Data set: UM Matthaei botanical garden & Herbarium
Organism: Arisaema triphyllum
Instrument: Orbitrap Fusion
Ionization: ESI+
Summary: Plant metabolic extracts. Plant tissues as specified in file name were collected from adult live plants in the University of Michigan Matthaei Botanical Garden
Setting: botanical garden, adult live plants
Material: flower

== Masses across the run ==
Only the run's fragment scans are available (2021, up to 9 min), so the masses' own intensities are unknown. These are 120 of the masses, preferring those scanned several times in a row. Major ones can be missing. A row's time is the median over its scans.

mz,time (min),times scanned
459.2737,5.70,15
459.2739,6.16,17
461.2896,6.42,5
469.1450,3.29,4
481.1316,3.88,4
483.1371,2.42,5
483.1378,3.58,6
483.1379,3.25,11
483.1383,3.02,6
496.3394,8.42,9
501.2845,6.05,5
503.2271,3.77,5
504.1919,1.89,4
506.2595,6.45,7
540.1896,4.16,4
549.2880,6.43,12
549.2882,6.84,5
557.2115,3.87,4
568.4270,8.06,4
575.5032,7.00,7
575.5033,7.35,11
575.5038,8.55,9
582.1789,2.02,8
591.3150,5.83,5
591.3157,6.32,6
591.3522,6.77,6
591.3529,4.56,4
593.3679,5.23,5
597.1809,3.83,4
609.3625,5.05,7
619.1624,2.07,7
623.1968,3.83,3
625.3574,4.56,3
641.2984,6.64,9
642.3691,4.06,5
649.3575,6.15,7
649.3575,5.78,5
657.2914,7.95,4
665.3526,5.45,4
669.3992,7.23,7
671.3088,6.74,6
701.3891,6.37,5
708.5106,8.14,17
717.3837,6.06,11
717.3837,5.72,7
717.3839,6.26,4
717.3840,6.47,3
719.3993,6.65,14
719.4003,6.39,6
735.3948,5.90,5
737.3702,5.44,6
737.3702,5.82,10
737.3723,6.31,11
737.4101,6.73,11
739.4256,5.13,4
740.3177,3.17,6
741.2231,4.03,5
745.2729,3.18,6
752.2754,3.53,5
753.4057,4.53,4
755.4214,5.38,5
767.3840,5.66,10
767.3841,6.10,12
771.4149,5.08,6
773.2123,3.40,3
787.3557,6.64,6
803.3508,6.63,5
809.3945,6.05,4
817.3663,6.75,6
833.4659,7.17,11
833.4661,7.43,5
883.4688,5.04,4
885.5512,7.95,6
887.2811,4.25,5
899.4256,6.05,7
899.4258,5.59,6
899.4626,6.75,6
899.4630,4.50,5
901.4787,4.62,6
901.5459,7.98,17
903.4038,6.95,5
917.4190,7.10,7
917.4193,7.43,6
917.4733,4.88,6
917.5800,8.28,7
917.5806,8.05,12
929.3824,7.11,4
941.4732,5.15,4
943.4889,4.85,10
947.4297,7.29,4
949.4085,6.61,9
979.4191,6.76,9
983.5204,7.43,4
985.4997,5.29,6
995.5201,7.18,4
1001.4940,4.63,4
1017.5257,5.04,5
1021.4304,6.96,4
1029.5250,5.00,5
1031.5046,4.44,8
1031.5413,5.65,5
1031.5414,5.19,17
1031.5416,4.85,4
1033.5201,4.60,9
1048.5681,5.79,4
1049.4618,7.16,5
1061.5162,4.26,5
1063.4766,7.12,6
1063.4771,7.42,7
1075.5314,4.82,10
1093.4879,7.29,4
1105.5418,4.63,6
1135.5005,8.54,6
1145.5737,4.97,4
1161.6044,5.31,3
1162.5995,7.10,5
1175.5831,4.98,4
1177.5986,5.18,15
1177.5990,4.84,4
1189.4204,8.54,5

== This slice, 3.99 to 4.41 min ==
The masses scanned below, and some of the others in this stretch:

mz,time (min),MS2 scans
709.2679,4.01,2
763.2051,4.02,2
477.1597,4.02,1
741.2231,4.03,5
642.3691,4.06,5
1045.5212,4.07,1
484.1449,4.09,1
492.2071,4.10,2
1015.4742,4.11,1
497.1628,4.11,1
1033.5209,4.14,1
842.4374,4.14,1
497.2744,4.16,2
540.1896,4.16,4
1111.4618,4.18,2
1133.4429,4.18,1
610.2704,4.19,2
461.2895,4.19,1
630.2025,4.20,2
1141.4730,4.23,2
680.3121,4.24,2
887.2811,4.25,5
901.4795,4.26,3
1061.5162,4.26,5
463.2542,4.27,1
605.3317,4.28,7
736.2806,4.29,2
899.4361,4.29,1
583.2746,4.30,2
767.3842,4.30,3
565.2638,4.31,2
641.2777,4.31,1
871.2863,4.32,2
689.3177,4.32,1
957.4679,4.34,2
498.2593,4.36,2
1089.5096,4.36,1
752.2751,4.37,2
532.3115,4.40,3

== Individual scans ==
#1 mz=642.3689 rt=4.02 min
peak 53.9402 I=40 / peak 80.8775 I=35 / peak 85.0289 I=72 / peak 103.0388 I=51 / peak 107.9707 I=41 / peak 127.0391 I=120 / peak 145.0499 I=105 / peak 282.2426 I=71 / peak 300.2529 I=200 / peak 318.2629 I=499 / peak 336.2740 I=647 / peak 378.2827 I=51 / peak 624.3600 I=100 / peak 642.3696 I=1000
Best ion formula, uncertain: C29H56NO14+.
Assigned peaks: 85.0289 C4H5O2+; 103.0388 C4H7O3+; 282.2426 C17H32NO2+; 300.2529 C17H34NO3+; 318.2629 C17H36NO4+; 336.2740 C17H38NO5+; 624.3600 C29H54NO13+ (loss of H2O); 642.3696 C29H56NO14+ precursor

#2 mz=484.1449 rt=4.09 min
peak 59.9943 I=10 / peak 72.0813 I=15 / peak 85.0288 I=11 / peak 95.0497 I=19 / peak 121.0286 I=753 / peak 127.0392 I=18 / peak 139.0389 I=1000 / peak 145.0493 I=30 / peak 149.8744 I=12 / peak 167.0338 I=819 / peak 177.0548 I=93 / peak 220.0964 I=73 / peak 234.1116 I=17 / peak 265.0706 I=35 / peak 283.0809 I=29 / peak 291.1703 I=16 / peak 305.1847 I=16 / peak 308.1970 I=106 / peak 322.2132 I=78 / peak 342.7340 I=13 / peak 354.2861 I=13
Likely formula C21H22O12 ([M+NH4]+, ion C21H26NO12+).
Assigned peaks: 121.0286 C7H5O2+; 139.0389 C7H7O3+; 167.0338 C8H7O4+; 177.0548 C10H9O3+; 220.0964 C12H14NO3+

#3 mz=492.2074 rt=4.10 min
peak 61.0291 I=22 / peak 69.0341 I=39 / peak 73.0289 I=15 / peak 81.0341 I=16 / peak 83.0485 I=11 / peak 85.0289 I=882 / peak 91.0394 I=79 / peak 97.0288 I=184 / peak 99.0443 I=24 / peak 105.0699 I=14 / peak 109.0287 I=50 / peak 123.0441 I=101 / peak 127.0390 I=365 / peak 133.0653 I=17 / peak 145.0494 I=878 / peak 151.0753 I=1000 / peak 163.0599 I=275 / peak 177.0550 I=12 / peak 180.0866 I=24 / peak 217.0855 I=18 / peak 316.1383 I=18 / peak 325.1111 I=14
[M+NH4]+ of C21H30O12; probably C=CCc1ccc(OC2OC(COC3OC(CO)C(O)C(O)C3O)C(O)C(O)C2O)c(O)c1 or a near isomer. Class: Organooxygen compounds.
Assigned peaks: 85.0289 C4H5O2+; 91.0394 C3H7O3+; 97.0288 C5H5O2+; 109.0287 C6H5O2+; 123.0441 C7H7O2+; 151.0753 C9H11O2+; 163.0599 C6H11O5+

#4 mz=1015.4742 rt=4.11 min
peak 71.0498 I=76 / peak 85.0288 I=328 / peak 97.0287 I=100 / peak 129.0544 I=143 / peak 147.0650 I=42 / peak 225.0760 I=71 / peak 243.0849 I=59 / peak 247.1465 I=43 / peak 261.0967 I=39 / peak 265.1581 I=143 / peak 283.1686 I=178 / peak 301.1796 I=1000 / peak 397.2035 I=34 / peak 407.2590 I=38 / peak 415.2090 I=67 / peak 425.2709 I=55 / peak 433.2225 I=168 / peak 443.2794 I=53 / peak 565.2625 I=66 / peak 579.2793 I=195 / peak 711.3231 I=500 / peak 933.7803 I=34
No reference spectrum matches. No confident formula. Small ions: 97.0287 C5H5O2+, 85.0288 C4H5O2+.

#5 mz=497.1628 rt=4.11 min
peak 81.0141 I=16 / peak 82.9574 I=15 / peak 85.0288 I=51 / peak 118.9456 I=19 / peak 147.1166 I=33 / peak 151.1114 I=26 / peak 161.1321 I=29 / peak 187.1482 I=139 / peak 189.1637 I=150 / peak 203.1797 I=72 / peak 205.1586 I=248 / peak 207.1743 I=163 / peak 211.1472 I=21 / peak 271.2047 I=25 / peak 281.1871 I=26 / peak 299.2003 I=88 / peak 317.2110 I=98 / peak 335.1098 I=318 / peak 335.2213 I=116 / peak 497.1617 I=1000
Comes out with scan 3, and together they fit one molecule, C21H30O12, as [M+NH4]+ there and [M+Na]+ here. That would make the ion C21H30NaO12+.
Assigned peaks: 85.0288 C4H5O2+; 147.1166 C11H15+; 151.1114 C10H15O+; 161.1321 C12H17+; 187.1482 C14H19+; 189.1637 C14H21+; 203.1797 C15H23+; 205.1586 C14H21O+; 207.1743 C14H23O+; 211.1472 C16H19+; 335.1098 C15H20NaO7+; 497.1617 C21H30NaO12+ precursor

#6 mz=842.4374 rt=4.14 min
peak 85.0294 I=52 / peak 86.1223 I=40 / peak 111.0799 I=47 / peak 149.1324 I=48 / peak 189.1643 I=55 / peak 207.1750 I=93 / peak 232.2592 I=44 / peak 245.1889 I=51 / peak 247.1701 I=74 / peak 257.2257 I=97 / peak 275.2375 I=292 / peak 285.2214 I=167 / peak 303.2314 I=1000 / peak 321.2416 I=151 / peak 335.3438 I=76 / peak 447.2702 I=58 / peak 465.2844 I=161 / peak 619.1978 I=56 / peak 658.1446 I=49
Best ion formula, uncertain: C38H68NO19+.
Assigned peaks: 85.0294 C4H5O2+; 111.0799 C7H11O+; 149.1324 C11H17+; 189.1643 C14H21+; 207.1750 C14H23O+; 247.1701 C16H23O2+; 257.2257 C19H29+; 275.2375 C19H31O+; 285.2214 C20H29O+; 303.2314 C20H31O2+; 321.2416 C20H33O3+; 465.2844 C26H41O7+

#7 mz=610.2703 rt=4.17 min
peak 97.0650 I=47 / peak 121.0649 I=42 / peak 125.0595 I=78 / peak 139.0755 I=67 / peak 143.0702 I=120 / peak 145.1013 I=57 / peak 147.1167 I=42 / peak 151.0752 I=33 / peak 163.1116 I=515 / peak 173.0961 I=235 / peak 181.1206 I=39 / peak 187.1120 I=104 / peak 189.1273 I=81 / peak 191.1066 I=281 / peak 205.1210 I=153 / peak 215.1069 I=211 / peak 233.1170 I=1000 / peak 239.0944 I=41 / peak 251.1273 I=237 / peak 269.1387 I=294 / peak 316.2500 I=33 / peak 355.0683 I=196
Likely formula C26H40O15 ([M+NH4]+, ion C26H44NO15+).
Assigned peaks: 97.0650 C6H9O+; 121.0649 C8H9O+; 125.0595 C7H9O2+; 139.0755 C8H11O2+; 143.0702 C7H11O3+; 145.1013 C11H13+; 147.1167 C11H15+; 163.1116 C11H15O+; 173.0961 C12H13O+; 187.1120 C13H15O+; 189.1273 C13H17O+; 191.1066 C12H15O2+; 215.1069 C14H15O2+; 233.1170 C14H17O3+; 251.1273 C14H19O4+; 269.1387 C14H21O5+

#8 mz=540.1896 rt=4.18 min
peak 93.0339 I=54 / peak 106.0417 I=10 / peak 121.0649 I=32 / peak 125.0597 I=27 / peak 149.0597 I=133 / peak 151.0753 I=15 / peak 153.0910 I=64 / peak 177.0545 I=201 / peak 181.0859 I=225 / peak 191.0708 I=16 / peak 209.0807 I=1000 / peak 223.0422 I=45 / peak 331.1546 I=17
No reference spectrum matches. Formula candidates: C25H34NO10S+ 0.31. Small ions: 153.0910 C9H13O2+, 93.0339 C6H5O+.

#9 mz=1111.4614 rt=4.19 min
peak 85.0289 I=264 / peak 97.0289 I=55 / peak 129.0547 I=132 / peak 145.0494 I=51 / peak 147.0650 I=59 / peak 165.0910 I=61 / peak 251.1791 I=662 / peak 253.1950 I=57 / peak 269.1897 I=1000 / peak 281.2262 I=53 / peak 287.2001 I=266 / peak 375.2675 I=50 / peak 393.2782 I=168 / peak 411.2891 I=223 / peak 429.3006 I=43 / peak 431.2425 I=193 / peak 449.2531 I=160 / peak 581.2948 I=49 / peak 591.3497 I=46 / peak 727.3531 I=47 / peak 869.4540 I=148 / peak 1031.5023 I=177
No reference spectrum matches. No confident formula. Small ions: 165.0910 C10H13O2+, 147.0650 C6H11O4+, 97.0289 C5H5O2+.

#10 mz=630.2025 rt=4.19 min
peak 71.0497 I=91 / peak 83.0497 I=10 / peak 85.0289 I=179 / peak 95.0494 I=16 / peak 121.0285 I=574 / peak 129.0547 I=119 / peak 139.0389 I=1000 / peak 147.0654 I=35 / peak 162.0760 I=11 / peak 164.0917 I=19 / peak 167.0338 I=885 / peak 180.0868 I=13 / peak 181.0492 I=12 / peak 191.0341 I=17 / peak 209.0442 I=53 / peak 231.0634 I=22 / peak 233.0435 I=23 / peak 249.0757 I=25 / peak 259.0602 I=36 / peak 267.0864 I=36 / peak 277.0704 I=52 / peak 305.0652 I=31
Likely formula C27H32O16 ([M+NH4]+, ion C27H36NO16+).
Assigned peaks: 71.0497 C4H7O+; 85.0289 C4H5O2+; 121.0285 C7H5O2+; 139.0389 C7H7O3+; 167.0338 C8H7O4+; 209.0442 C10H9O5+; 277.0704 C14H13O6+
Chance of each structure for C27H32O16 [M+NH4]+: 10% CC1OC(OCC2OC(OC3=C(c4cc(O)c(O)c(O)c4)OC4C=C(O)C=C(O)C4=C3)C(O)C(O)C2O)C(O)C(O)C1O; 7% CC1OC(OCC2OC(OC3=C(c4ccc(O)c(O)c4)Oc4cc(O)cc(O)c4C3O)C(O)C(O)C2O)C(O)C(O)C1O; 83% other

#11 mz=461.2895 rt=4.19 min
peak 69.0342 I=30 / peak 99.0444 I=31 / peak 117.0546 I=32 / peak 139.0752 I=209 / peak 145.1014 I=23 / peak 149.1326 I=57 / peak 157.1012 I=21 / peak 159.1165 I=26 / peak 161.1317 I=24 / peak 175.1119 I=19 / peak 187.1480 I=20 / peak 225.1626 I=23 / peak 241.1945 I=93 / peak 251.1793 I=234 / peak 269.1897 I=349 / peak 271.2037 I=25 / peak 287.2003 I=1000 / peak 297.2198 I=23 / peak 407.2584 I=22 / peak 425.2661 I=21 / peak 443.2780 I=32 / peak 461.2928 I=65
Composition C27H41O6+; not identified further.
Assigned peaks: 139.0752 C8H11O2+; 149.1326 C11H17+; 241.1945 C18H25+; 461.2928 C27H41O6+ precursor

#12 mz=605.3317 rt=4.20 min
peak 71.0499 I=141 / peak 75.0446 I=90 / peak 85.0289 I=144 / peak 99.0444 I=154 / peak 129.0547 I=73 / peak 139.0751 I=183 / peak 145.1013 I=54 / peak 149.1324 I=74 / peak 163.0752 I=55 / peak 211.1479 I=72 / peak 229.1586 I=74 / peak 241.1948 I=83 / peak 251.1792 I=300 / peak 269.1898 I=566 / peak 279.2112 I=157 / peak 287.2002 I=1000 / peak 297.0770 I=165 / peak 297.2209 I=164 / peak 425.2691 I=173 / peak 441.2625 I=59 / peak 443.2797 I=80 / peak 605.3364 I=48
Composition C33H49O10+; not identified further. Class: Steroids and steroid derivatives.
Assigned peaks: 71.0499 C4H7O+; 75.0446 C3H7O2+; 85.0289 C4H5O2+; 99.0444 C5H7O2+; 139.0751 C8H11O2+; 145.1013 C11H13+; 149.1324 C11H17+; 163.0752 C10H11O2+; 211.1479 C16H19+; 229.1586 C16H21O+; 241.1948 C18H25+; 279.2112 C21H27+; 297.2209 C21H29O+; 425.2691 C27H37O4+; 441.2625 C27H37O5+; 443.2797 C27H39O5+; 605.3364 C33H49O10+ precursor

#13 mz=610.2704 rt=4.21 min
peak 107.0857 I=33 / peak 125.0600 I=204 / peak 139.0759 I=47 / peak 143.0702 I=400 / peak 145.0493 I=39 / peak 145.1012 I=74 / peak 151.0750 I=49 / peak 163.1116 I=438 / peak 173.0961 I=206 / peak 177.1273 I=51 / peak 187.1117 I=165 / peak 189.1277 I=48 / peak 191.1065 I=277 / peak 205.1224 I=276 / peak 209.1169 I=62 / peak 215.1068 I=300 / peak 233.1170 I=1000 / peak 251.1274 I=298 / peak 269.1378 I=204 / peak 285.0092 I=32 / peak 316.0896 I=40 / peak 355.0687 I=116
Likely formula C26H40O15 ([M+NH4]+, ion C26H44NO15+).
Assigned peaks: 125.0600 C7H9O2+; 139.0759 C8H11O2+; 143.0702 C7H11O3+; 145.1012 C11H13+; 151.0750 C9H11O2+; 163.1116 C11H15O+; 173.0961 C12H13O+; 177.1273 C12H17O+; 187.1117 C13H15O+; 189.1277 C13H17O+; 191.1065 C12H15O2+; 205.1224 C13H17O2+; 209.1169 C12H17O3+; 215.1068 C14H15O2+; 233.1170 C14H17O3+; 251.1274 C14H19O4+; 269.1378 C14H21O5+

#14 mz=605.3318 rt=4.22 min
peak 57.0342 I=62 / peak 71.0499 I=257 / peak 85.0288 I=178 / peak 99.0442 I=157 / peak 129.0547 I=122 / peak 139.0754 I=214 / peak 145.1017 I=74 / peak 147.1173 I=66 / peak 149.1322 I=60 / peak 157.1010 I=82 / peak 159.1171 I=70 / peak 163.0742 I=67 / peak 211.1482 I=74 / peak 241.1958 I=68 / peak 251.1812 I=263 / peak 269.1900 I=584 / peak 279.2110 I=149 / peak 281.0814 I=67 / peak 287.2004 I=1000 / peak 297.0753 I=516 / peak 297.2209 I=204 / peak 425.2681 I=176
Composition C33H49O10+; not identified further.
Assigned peaks: 57.0342 C3H5O+; 71.0499 C4H7O+; 85.0288 C4H5O2+; 99.0442 C5H7O2+; 139.0754 C8H11O2+; 145.1017 C11H13+; 147.1173 C11H15+; 149.1322 C11H17+; 157.1010 C12H13+; 159.1171 C12H15+; 211.1482 C16H19+; 241.1958 C18H25+; 279.2110 C21H27+; 281.0814 C17H13O4+; 297.0753 C17H13O5+; 297.2209 C21H29O+; 425.2681 C27H37O4+

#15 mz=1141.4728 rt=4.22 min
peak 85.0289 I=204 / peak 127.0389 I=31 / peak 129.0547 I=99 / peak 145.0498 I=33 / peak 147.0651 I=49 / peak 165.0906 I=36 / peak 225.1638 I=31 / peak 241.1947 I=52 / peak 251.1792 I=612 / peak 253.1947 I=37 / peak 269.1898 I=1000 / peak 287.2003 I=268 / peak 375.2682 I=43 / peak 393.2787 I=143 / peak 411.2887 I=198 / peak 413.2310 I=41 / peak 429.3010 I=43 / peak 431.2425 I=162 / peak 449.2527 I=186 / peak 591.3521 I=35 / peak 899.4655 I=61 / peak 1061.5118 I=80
Likely formula C27H38O13 ([2M+H]+, ion C54H77O26+). This ion alone may not settle the call.
Assigned peaks: 85.0289 C4H5O2+; 147.0651 C6H11O4+; 241.1947 C18H25+; 375.2682 C27H35O+; 393.2787 C27H37O2+; 411.2887 C27H39O3+; 413.2310 C25H33O5+; 429.3010 C27H41O4+; 431.2425 C25H35O6+; 449.2527 C25H37O7+; 899.4655 C45H71O18+

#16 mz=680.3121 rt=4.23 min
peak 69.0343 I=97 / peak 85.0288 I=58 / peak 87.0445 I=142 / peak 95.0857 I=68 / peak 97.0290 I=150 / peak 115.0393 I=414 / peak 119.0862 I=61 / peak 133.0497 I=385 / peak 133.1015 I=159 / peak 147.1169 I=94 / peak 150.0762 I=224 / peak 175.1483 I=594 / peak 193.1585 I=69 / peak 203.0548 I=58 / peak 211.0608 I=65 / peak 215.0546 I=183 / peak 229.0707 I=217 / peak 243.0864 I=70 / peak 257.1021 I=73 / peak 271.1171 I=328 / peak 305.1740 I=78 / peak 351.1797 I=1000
Best ion formula, uncertain: C30H50NO16+.
Assigned peaks: 69.0343 C4H5O+; 85.0288 C4H5O2+; 87.0445 C4H7O2+; 95.0857 C7H11+; 97.0290 C5H5O2+; 115.0393 C5H7O3+; 119.0862 C9H11+; 133.0497 C5H9O4+; 133.1015 C10H13+; 147.1169 C11H15+; 150.0762 C5H12NO4+; 175.1483 C13H19+; 193.1585 C13H21O+; 203.0548 C8H11O6+; 211.0608 C10H11O5+; 215.0546 C9H11O6+; 229.0707 C10H13O6+; 243.0864 C11H15O6+; 257.1021 C12H17O6+; 271.1171 C13H19O6+; 305.1740 C18H25O4+; 351.1797 C19H27O6+

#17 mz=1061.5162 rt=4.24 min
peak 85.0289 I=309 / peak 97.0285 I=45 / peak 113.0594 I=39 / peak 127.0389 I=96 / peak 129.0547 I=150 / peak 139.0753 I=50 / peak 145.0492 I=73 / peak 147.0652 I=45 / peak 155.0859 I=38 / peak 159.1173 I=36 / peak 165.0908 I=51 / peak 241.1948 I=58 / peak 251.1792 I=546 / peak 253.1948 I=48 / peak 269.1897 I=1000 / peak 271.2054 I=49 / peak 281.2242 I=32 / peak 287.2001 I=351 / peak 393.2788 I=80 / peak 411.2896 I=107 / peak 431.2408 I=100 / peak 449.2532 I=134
Composition C51H81O23+; not identified further.
Assigned peaks: 85.0289 C4H5O2+; 97.0285 C5H5O2+; 139.0753 C8H11O2+; 147.0652 C6H11O4+; 165.0908 C10H13O2+; 241.1948 C18H25+; 253.1948 C19H25+; 271.2054 C19H27O+; 393.2788 C27H37O2+; 411.2896 C27H39O3+; 449.2532 C25H37O7+

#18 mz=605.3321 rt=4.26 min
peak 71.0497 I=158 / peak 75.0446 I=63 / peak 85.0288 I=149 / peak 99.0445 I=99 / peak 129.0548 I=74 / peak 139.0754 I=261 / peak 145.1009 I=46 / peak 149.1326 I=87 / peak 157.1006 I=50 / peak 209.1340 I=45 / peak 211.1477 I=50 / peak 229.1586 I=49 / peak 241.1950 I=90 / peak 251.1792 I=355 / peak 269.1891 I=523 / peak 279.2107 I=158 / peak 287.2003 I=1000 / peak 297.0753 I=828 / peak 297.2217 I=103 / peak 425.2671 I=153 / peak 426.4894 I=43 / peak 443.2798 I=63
Composition C33H49O10+; not identified further. Class: Steroids and steroid derivatives.
Assigned peaks: 71.0497 C4H7O+; 75.0446 C3H7O2+; 85.0288 C4H5O2+; 99.0445 C5H7O2+; 139.0754 C8H11O2+; 145.1009 C11H13+; 149.1326 C11H17+; 157.1006 C12H13+; 211.1477 C16H19+; 229.1586 C16H21O+; 241.1950 C18H25+; 279.2107 C21H27+; 297.0753 C17H13O5+; 297.2217 C21H29O+; 443.2798 C27H39O5+

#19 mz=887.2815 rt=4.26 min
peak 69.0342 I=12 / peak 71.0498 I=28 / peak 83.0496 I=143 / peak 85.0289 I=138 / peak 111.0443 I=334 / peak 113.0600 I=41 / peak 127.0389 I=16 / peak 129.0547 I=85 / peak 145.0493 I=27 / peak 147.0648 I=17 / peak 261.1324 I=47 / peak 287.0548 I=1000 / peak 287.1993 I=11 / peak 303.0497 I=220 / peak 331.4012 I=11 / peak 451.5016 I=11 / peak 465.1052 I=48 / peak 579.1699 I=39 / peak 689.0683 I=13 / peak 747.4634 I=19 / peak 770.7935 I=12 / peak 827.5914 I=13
[M+H]+ of C39H50O23; a weak lead is Astrasikokioside I, CC1OC(OCC2OC(Oc3c(-c4ccc(O)cc4)oc4cc(OC5OC(C)C(O)C(O)C5O)cc(O)c4c3=O)C(OC3OC(C)C(O)C(O)C3O)C(O)C2O)C(O)C(O)C1O or something close to it.
Assigned peaks: 83.0496 C5H7O+; 85.0289 C4H5O2+; 111.0443 C6H7O2+; 113.0600 C6H9O2+; 261.1324 C12H21O6+; 287.0548 C15H11O6+; 303.0497 C15H11O7+

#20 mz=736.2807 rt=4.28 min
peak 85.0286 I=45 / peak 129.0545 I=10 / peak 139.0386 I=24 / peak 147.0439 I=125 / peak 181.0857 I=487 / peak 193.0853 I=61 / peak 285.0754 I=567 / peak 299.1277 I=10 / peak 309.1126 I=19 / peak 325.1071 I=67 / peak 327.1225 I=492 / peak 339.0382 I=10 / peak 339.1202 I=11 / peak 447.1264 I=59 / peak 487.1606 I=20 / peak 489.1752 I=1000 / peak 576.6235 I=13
Best ion formula, uncertain: C35H46NO16+.
Assigned peaks: 85.0286 C4H5O2+; 147.0439 C9H7O2+; 181.0857 C10H13O3+; 193.0853 C11H13O3+; 285.0754 C16H13O5+; 325.1071 C19H17O5+; 327.1225 C19H19O5+; 489.1752 C25H29O10+

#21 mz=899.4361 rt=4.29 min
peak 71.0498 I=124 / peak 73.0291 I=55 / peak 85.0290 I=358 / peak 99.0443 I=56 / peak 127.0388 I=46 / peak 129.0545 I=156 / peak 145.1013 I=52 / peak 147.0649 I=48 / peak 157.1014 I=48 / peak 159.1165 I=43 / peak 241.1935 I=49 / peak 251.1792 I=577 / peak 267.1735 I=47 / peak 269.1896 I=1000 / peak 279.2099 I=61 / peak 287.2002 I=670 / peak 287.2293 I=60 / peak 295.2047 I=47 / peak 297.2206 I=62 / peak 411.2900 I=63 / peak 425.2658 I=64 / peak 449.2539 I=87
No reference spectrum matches. No confident formula. Small ions: 145.1013 C11H13+, 99.0443 C5H7O2+.

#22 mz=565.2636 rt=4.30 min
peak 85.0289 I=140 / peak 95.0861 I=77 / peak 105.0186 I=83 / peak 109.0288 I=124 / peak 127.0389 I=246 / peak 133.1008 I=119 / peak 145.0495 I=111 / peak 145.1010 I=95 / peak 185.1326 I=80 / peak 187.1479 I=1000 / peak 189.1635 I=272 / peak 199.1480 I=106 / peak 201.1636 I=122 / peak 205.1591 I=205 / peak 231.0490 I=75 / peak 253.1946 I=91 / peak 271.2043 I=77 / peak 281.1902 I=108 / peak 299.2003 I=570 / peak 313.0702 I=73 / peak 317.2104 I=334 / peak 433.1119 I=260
Best ion formula, uncertain: C29H41O11+.
Assigned peaks: 85.0289 C4H5O2+; 95.0861 C7H11+; 105.0186 C3H5O4+; 109.0288 C6H5O2+; 133.1008 C10H13+; 145.1010 C11H13+; 185.1326 C14H17+; 187.1479 C14H19+; 189.1635 C14H21+; 199.1480 C15H19+; 201.1636 C15H21+; 205.1591 C14H21O+; 231.0490 C9H11O7+; 253.1946 C19H25+; 281.1902 C20H25O+; 299.2003 C20H27O2+; 317.2104 C20H29O3+

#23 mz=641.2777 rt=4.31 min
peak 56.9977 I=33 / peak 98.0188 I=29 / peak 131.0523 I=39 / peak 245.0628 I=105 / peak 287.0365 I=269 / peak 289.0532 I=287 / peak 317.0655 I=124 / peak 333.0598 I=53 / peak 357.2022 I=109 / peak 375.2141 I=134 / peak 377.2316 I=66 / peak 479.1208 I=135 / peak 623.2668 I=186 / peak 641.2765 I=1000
Best ion formula, uncertain: C29H46NaO14+.
Assigned peaks: 56.9977 C2HO2+; 245.0628 C8H14NaO7+; 287.0365 C9H12NaO9+; 289.0532 C9H14NaO9+; 317.0655 C16H13O7+; 333.0598 C16H13O8+; 375.2141 C20H32NaO5+; 377.2316 C22H33O5+; 623.2668 C29H44NaO13+ (loss of H2O); 641.2765 C29H46NaO14+ precursor

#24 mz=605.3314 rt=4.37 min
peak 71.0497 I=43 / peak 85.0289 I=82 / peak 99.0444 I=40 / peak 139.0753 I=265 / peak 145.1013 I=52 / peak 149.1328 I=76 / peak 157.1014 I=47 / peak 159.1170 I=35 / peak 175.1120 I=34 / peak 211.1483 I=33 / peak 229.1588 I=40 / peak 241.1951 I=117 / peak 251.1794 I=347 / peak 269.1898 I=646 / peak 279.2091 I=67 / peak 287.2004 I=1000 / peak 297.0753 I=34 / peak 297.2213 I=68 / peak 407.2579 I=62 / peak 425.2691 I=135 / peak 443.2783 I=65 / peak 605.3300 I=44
Composition C33H49O10+; not identified further.
Assigned peaks: 71.0497 C4H7O+; 85.0289 C4H5O2+; 99.0444 C5H7O2+; 139.0753 C8H11O2+; 145.1013 C11H13+; 149.1328 C11H17+; 157.1014 C12H13+; 229.1588 C16H21O+; 241.1951 C18H25+; 297.2213 C21H29O+; 407.2579 C27H35O3+; 425.2691 C27H37O4+; 443.2783 C27H39O5+; 605.3300 C33H49O10+ precursor

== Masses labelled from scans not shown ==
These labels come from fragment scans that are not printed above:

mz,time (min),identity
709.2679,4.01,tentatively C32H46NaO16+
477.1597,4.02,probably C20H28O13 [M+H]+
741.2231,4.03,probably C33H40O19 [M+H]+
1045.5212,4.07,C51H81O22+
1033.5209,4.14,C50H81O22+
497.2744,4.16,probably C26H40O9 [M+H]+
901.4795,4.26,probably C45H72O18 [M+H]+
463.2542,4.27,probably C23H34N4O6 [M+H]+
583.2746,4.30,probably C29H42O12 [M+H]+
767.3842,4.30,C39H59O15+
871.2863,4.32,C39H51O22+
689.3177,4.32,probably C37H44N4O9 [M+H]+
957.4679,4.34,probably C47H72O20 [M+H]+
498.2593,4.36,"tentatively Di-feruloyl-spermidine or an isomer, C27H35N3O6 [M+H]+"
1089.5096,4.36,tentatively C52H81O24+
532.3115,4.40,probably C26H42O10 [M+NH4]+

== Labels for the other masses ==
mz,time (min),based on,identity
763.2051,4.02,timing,probably [M+Na]+ of the molecule that gives 741.2231 (C33H40O19)
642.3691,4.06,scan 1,tentatively C29H56NO14+
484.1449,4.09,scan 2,probably C21H22O12 [M+NH4]+
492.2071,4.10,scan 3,"likely C=CCc1ccc(OC2OC(COC3OC(CO)C(O)C(O)C3O)C(O)C(O)C2O)c(O)c1 or an isomer, C21H30O12 [M+NH4]+"
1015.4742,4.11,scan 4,unknown
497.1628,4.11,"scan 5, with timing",probably [M+Na]+ of the molecule that gives 492.2071 (C21H30O12)
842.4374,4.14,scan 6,tentatively C38H68NO19+
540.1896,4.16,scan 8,unknown
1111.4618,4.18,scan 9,unknown
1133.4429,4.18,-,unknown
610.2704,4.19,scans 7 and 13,probably C26H40O15 [M+NH4]+
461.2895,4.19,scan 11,C27H41O6+
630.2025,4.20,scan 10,probably C27H32O16 [M+NH4]+
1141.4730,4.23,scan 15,probably C27H38O13 [2M+H]+
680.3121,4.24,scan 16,tentatively C30H50NO16+
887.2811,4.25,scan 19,"tentatively Astrasikokioside I or an isomer, C39H50O23 [M+H]+"
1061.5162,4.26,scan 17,C51H81O23+
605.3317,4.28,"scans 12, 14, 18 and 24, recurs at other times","C33H49O10+ (perhaps background, or a peak's tail)"
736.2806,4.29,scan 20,tentatively C35H46NO16+
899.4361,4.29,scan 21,unknown
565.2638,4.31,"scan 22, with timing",probably [M+H-H2O]+ of the molecule that gives 583.2746 (C29H42O12)
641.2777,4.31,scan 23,tentatively C29H46NaO14+
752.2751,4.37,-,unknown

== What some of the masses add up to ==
- At 4.03 min, 2 masses probably come from one molecule, C33H40O19: 741.2231 [M+H]+ and 763.2051 [M+Na]+.
- At 4.10 min, 2 masses probably come from one molecule, likely C=CCc1ccc(OC2OC(COC3OC(CO)C(O)C(O)C3O)C(O)C(O)C2O)c(O)c1 or an isomer (C21H30O12): 492.2071 [M+NH4]+ and 497.1628 [M+Na]+.
- At 4.30 min, 2 masses probably come from one molecule, C29H42O12: 583.2746 [M+H]+ and 565.2638 [M+H-H2O]+.